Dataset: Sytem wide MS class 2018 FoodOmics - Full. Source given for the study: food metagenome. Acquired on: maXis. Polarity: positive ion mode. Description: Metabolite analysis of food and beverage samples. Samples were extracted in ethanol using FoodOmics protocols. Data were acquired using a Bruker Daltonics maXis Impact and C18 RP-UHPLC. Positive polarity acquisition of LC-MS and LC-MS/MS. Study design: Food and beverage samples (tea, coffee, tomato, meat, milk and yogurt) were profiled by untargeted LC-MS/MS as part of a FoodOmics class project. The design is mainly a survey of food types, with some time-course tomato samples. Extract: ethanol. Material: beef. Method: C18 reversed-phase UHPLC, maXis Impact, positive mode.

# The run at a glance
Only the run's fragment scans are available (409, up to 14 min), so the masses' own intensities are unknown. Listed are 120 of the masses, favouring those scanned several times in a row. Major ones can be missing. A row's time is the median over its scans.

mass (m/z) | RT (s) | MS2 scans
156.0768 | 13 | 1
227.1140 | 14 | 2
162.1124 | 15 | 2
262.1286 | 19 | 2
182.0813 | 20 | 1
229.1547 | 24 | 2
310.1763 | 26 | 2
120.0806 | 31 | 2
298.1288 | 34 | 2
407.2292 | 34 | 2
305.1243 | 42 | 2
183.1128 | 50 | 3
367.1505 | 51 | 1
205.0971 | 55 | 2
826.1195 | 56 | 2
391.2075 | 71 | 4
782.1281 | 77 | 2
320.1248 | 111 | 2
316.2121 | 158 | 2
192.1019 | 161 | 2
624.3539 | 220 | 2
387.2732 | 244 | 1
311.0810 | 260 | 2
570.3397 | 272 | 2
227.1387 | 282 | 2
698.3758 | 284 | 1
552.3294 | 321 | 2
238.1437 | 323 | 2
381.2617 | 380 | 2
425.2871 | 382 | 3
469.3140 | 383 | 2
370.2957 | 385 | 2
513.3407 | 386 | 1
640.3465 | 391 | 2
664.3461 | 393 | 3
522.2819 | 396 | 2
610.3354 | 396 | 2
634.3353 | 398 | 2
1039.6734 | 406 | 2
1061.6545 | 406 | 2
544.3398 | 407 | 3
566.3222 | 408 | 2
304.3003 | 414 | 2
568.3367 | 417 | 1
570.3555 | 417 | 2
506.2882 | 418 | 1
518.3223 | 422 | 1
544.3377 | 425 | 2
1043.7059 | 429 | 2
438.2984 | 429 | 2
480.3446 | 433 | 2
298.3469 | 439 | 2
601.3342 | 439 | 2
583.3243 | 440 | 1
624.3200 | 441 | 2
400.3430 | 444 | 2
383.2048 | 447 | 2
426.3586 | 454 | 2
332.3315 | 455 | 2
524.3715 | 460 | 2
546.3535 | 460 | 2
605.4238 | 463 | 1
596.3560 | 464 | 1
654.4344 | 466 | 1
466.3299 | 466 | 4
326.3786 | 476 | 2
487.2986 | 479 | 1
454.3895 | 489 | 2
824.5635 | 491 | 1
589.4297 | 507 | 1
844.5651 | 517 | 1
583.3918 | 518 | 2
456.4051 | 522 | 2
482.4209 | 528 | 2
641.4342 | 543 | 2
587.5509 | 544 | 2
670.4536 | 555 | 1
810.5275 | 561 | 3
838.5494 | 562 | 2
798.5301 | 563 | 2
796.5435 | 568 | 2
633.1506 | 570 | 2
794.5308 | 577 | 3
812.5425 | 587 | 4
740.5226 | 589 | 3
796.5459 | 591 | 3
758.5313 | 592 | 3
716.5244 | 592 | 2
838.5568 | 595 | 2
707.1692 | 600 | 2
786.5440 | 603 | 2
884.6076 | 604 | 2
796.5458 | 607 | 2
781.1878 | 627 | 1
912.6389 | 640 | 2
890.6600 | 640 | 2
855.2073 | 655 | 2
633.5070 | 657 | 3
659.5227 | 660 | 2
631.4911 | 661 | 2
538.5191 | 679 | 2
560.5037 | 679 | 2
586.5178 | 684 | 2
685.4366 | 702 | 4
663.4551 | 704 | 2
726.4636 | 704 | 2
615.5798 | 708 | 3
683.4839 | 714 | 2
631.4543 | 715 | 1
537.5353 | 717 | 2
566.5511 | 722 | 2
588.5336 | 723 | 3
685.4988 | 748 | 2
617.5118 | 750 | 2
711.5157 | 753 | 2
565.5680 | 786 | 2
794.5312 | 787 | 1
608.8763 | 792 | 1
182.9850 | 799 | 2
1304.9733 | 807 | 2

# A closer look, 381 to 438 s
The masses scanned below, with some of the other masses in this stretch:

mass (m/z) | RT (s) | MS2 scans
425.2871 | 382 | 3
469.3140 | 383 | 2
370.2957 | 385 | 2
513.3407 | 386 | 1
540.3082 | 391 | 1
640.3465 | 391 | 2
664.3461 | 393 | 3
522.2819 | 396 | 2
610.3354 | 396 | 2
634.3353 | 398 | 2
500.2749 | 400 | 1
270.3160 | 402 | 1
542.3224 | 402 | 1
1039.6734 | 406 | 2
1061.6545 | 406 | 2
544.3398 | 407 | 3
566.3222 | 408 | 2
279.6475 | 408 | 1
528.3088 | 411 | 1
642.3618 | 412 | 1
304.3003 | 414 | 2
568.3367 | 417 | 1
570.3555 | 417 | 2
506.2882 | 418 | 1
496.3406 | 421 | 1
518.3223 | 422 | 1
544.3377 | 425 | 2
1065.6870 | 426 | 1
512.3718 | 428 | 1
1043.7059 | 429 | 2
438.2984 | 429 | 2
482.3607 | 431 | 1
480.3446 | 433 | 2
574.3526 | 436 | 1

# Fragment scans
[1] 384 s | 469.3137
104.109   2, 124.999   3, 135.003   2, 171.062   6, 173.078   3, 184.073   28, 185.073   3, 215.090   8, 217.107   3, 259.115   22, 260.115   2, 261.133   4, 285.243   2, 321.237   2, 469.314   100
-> Candidate ion formulas, none certain: C24H46NaO7+ 0.45. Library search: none.

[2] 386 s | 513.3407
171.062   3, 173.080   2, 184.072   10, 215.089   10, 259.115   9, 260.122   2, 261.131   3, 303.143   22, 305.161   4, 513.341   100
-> Candidate ion formulas, none certain: C26H50NaO8+ 0.28. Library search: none.

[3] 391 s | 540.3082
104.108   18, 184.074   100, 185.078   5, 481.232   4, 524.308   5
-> Ion formula probably C26H48NNaO7P+.
Assigned peaks:
104.108: C5H14NO+
481.232: C23H39NaO7P+ (C3H9N lost)

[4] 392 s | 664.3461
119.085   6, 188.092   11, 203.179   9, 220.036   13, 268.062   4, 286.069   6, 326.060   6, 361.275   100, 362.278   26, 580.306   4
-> Ion C31H55NO12P+, likely [M+H]+ of C31H54NO12P; structure open.
Assigned peaks:
119.085: C9H11+
188.092: C8H14NO4+
203.179: C15H23+
220.036: C7H11NO5P+
286.069: C8H17NO8P+
361.275: C23H37O3+
Possible structures for C31H54NO12P [M+H]+ (probability):
CCCCCC=CCC=CCC=CCC=CCCCC(=O)OC(CO)COP(=O)(O)OCCNCC1(O)OCC(O)C(O)C1O (in silico), p=0.15
CCCCCC=CCC=CCC=CCC=CCCCC(=O)OCC(O)COP(=O)(O)OCCNCC1(O)OCC(O)C(O)C1O (in silico), p=0.06
not listed, p=0.79

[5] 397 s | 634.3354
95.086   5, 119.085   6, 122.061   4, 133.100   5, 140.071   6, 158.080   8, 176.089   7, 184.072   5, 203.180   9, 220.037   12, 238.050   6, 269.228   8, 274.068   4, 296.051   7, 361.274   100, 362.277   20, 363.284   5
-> Ion formula probably C30H53NO11P+.
Assigned peaks:
95.086: C7H11+
119.085: C9H11+
133.100: C10H13+
140.071: C7H10NO2+
203.180: C15H23+
220.037: C7H11NO5P+
238.050: C14H8NO3+
269.228: C20H29+
274.068: C7H17NO8P+
361.274: C23H37O3+

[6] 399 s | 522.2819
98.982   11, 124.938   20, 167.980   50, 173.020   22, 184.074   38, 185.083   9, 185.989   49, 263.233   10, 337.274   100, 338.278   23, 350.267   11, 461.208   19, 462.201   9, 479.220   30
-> Ion formula C24H45NO9P+; adduct and structure open. This scan alone may not settle the call.

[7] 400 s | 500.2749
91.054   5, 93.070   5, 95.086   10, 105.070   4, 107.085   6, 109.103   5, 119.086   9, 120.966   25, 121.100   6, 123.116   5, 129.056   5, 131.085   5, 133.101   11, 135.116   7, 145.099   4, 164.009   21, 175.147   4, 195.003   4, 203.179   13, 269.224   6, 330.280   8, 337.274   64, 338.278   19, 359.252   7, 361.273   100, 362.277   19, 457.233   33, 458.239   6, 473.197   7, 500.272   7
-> A weak lead: LPE 18:2, C23H44NO7P, [M+Na]+.
Assigned peaks:
91.054: C7H7+
93.070: C7H9+
95.086: C7H11+
105.070: C8H9+
107.085: C8H11+
119.086: C9H11+
123.116: C9H15+
131.085: C10H11+
133.101: C10H13+
135.116: C10H15+
164.009: C2H8NNaO4P+
175.147: C13H19+
195.003: C3H9NaO6P+
203.179: C15H23+
330.280: C22H36NO+
337.274: C21H37O3+
457.233: C21H39NaO7P+ (C2H5N lost)
500.272: C23H44NNaO7P+ precursor

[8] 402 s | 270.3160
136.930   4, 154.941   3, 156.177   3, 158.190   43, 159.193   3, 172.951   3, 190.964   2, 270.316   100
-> Tentatively Dimethyldioctylammonium, CCCCCCCC[N+](C)(C)CCCCCCCC (C18H40N, [M]+). Class: Organonitrogen compounds. This scan alone may not settle the call.
Assigned peaks:
158.190: C10H24N+
270.316: C18H40N+ precursor
Possible structures for C18H40N [M]+ (probability):
Dimethyldioctylammonium, CCCCCCCC[N+](C)(C)CCCCCCCC, p=0.56
not listed, p=0.44

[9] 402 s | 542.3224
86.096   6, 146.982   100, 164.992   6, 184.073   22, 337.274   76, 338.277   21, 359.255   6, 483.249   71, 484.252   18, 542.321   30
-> Ion C26H50NNaO7P+, likely [M+Na]+ of C26H50NO7P; structure open. Class: Glycerophospholipids.
Assigned peaks:
86.096: C5H12N+
146.982: C2H5NaO4P+
164.992: C2H7NaO5P+
337.274: C21H37O3+
359.255: C21H36NaO3+
483.249: C23H41NaO7P+ (C3H9N lost)
542.321: C26H50NNaO7P+ precursor

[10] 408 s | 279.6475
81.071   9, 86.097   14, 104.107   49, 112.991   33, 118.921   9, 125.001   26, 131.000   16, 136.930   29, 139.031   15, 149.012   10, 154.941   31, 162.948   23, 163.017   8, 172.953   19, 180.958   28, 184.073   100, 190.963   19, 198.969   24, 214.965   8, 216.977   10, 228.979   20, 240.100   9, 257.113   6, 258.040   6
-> Formula: undetermined. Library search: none.

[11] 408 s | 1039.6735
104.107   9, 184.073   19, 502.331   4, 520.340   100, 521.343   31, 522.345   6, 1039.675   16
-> Comes out with scan 9, and together they fit one molecule, C26H50NO7P, as [M+Na]+ there and [2M+H]+ here. That would make the ion C52H101N2O14P2+.

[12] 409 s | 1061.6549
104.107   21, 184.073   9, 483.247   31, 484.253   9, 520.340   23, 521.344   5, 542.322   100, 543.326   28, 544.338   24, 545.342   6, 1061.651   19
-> Elutes with scan 9, and the two masses fit one molecule, C26H50NO7P, as [M+Na]+ there and [2M+Na]+ here. That would make the ion C52H100N2NaO14P2+.

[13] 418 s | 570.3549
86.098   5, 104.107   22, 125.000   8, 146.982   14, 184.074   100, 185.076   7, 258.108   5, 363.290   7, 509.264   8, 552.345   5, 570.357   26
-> Likely the lipid LPC 22:5 (C30H52NO7P, [M+H]+).
Assigned peaks:
104.107: C5H14NO+
125.000: C2H6O4P+
184.074: C5H15NO4P+
363.290: C23H39O3+
552.345: C30H51NO6P+ (H2O lost)
570.357: C30H53NO7P+ precursor

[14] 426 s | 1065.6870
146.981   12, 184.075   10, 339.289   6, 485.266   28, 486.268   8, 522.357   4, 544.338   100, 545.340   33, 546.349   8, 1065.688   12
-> Ion formula C52H104N2NaO14P2+; adduct and structure open. Some main peaks are unassigned, so the spectrum may be mixed.

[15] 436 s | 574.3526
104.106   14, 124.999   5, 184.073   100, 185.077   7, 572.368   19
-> Ion formula probably C29H53NO8P+.
Assigned peaks:
104.106: C5H14NO+
124.999: C2H6O4P+
184.073: C5H15NO4P+

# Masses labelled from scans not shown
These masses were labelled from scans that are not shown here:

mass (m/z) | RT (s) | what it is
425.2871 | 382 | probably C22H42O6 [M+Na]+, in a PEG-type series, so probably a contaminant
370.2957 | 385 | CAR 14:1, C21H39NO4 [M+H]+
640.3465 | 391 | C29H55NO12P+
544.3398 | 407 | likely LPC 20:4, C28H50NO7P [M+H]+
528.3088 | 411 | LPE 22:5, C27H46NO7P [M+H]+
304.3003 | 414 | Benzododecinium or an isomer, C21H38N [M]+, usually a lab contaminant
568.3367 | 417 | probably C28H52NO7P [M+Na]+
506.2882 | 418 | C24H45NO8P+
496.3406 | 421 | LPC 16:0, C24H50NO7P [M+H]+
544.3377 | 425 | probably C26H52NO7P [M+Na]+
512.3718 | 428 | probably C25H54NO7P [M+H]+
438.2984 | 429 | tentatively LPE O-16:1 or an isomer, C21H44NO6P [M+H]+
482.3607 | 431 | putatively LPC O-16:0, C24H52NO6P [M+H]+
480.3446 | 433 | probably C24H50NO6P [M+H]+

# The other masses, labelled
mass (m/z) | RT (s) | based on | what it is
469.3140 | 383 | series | likely a PEG-type polymer or detergent, in a series 44.026 Da apart in neutral mass
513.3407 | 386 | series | likely a PEG-type polymer or detergent, in a series 44.026 Da apart in neutral mass
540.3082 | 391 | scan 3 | tentatively C26H48NNaO7P+
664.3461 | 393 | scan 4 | probably C31H54NO12P [M+H]+
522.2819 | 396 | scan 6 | probably C24H45NO9P+
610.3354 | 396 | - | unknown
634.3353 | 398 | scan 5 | tentatively C30H53NO11P+
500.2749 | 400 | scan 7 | tentatively LPE 18:2, C23H44NO7P [M+Na]+
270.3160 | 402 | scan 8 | tentatively Dimethyldioctylammonium, C18H40N [M]+, usually a lab contaminant
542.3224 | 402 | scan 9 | probably C26H50NO7P [M+Na]+
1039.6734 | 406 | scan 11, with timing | probably [2M+H]+ of the molecule that gives 542.3224 (C26H50NO7P)
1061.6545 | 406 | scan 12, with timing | probably [2M+Na]+ of the molecule that gives 542.3224 (C26H50NO7P)
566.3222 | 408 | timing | probably [M+Na]+ of the molecule that gives 544.3398 (likely LPC 20:4)
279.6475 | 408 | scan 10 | unknown
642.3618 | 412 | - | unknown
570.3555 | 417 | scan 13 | likely LPC 22:5, C30H52NO7P [M+H]+
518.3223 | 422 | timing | probably [M+Na]+ of the molecule that gives 496.3406 (LPC 16:0)
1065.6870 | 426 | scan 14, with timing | probably [2M+Na]+ of the molecule that gives 544.3377 (C26H52NO7P)
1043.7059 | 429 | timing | probably [2M+H]+ of the molecule that gives 544.3377 (C26H52NO7P)
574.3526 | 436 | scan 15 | tentatively C29H53NO8P+

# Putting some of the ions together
- At 402 s, 3 masses probably come from one molecule, C26H50NO7P: 542.3224 [M+Na]+, 1039.6734 [2M+H]+ and 1061.6545 [2M+Na]+.
- At 407 s, 2 masses probably come from one molecule, likely LPC 20:4 (C28H50NO7P): 544.3398 [M+H]+ and 566.3222 [M+Na]+.
- At 421 s, 2 masses probably come from one molecule, LPC 16:0 (C24H50NO7P): 496.3406 [M+H]+ and 518.3223 [M+Na]+.
- At 425 s, 3 masses probably come from one molecule, C26H52NO7P: 544.3377 [M+Na]+, 1043.7059 [2M+H]+ and 1065.6870 [2M+Na]+.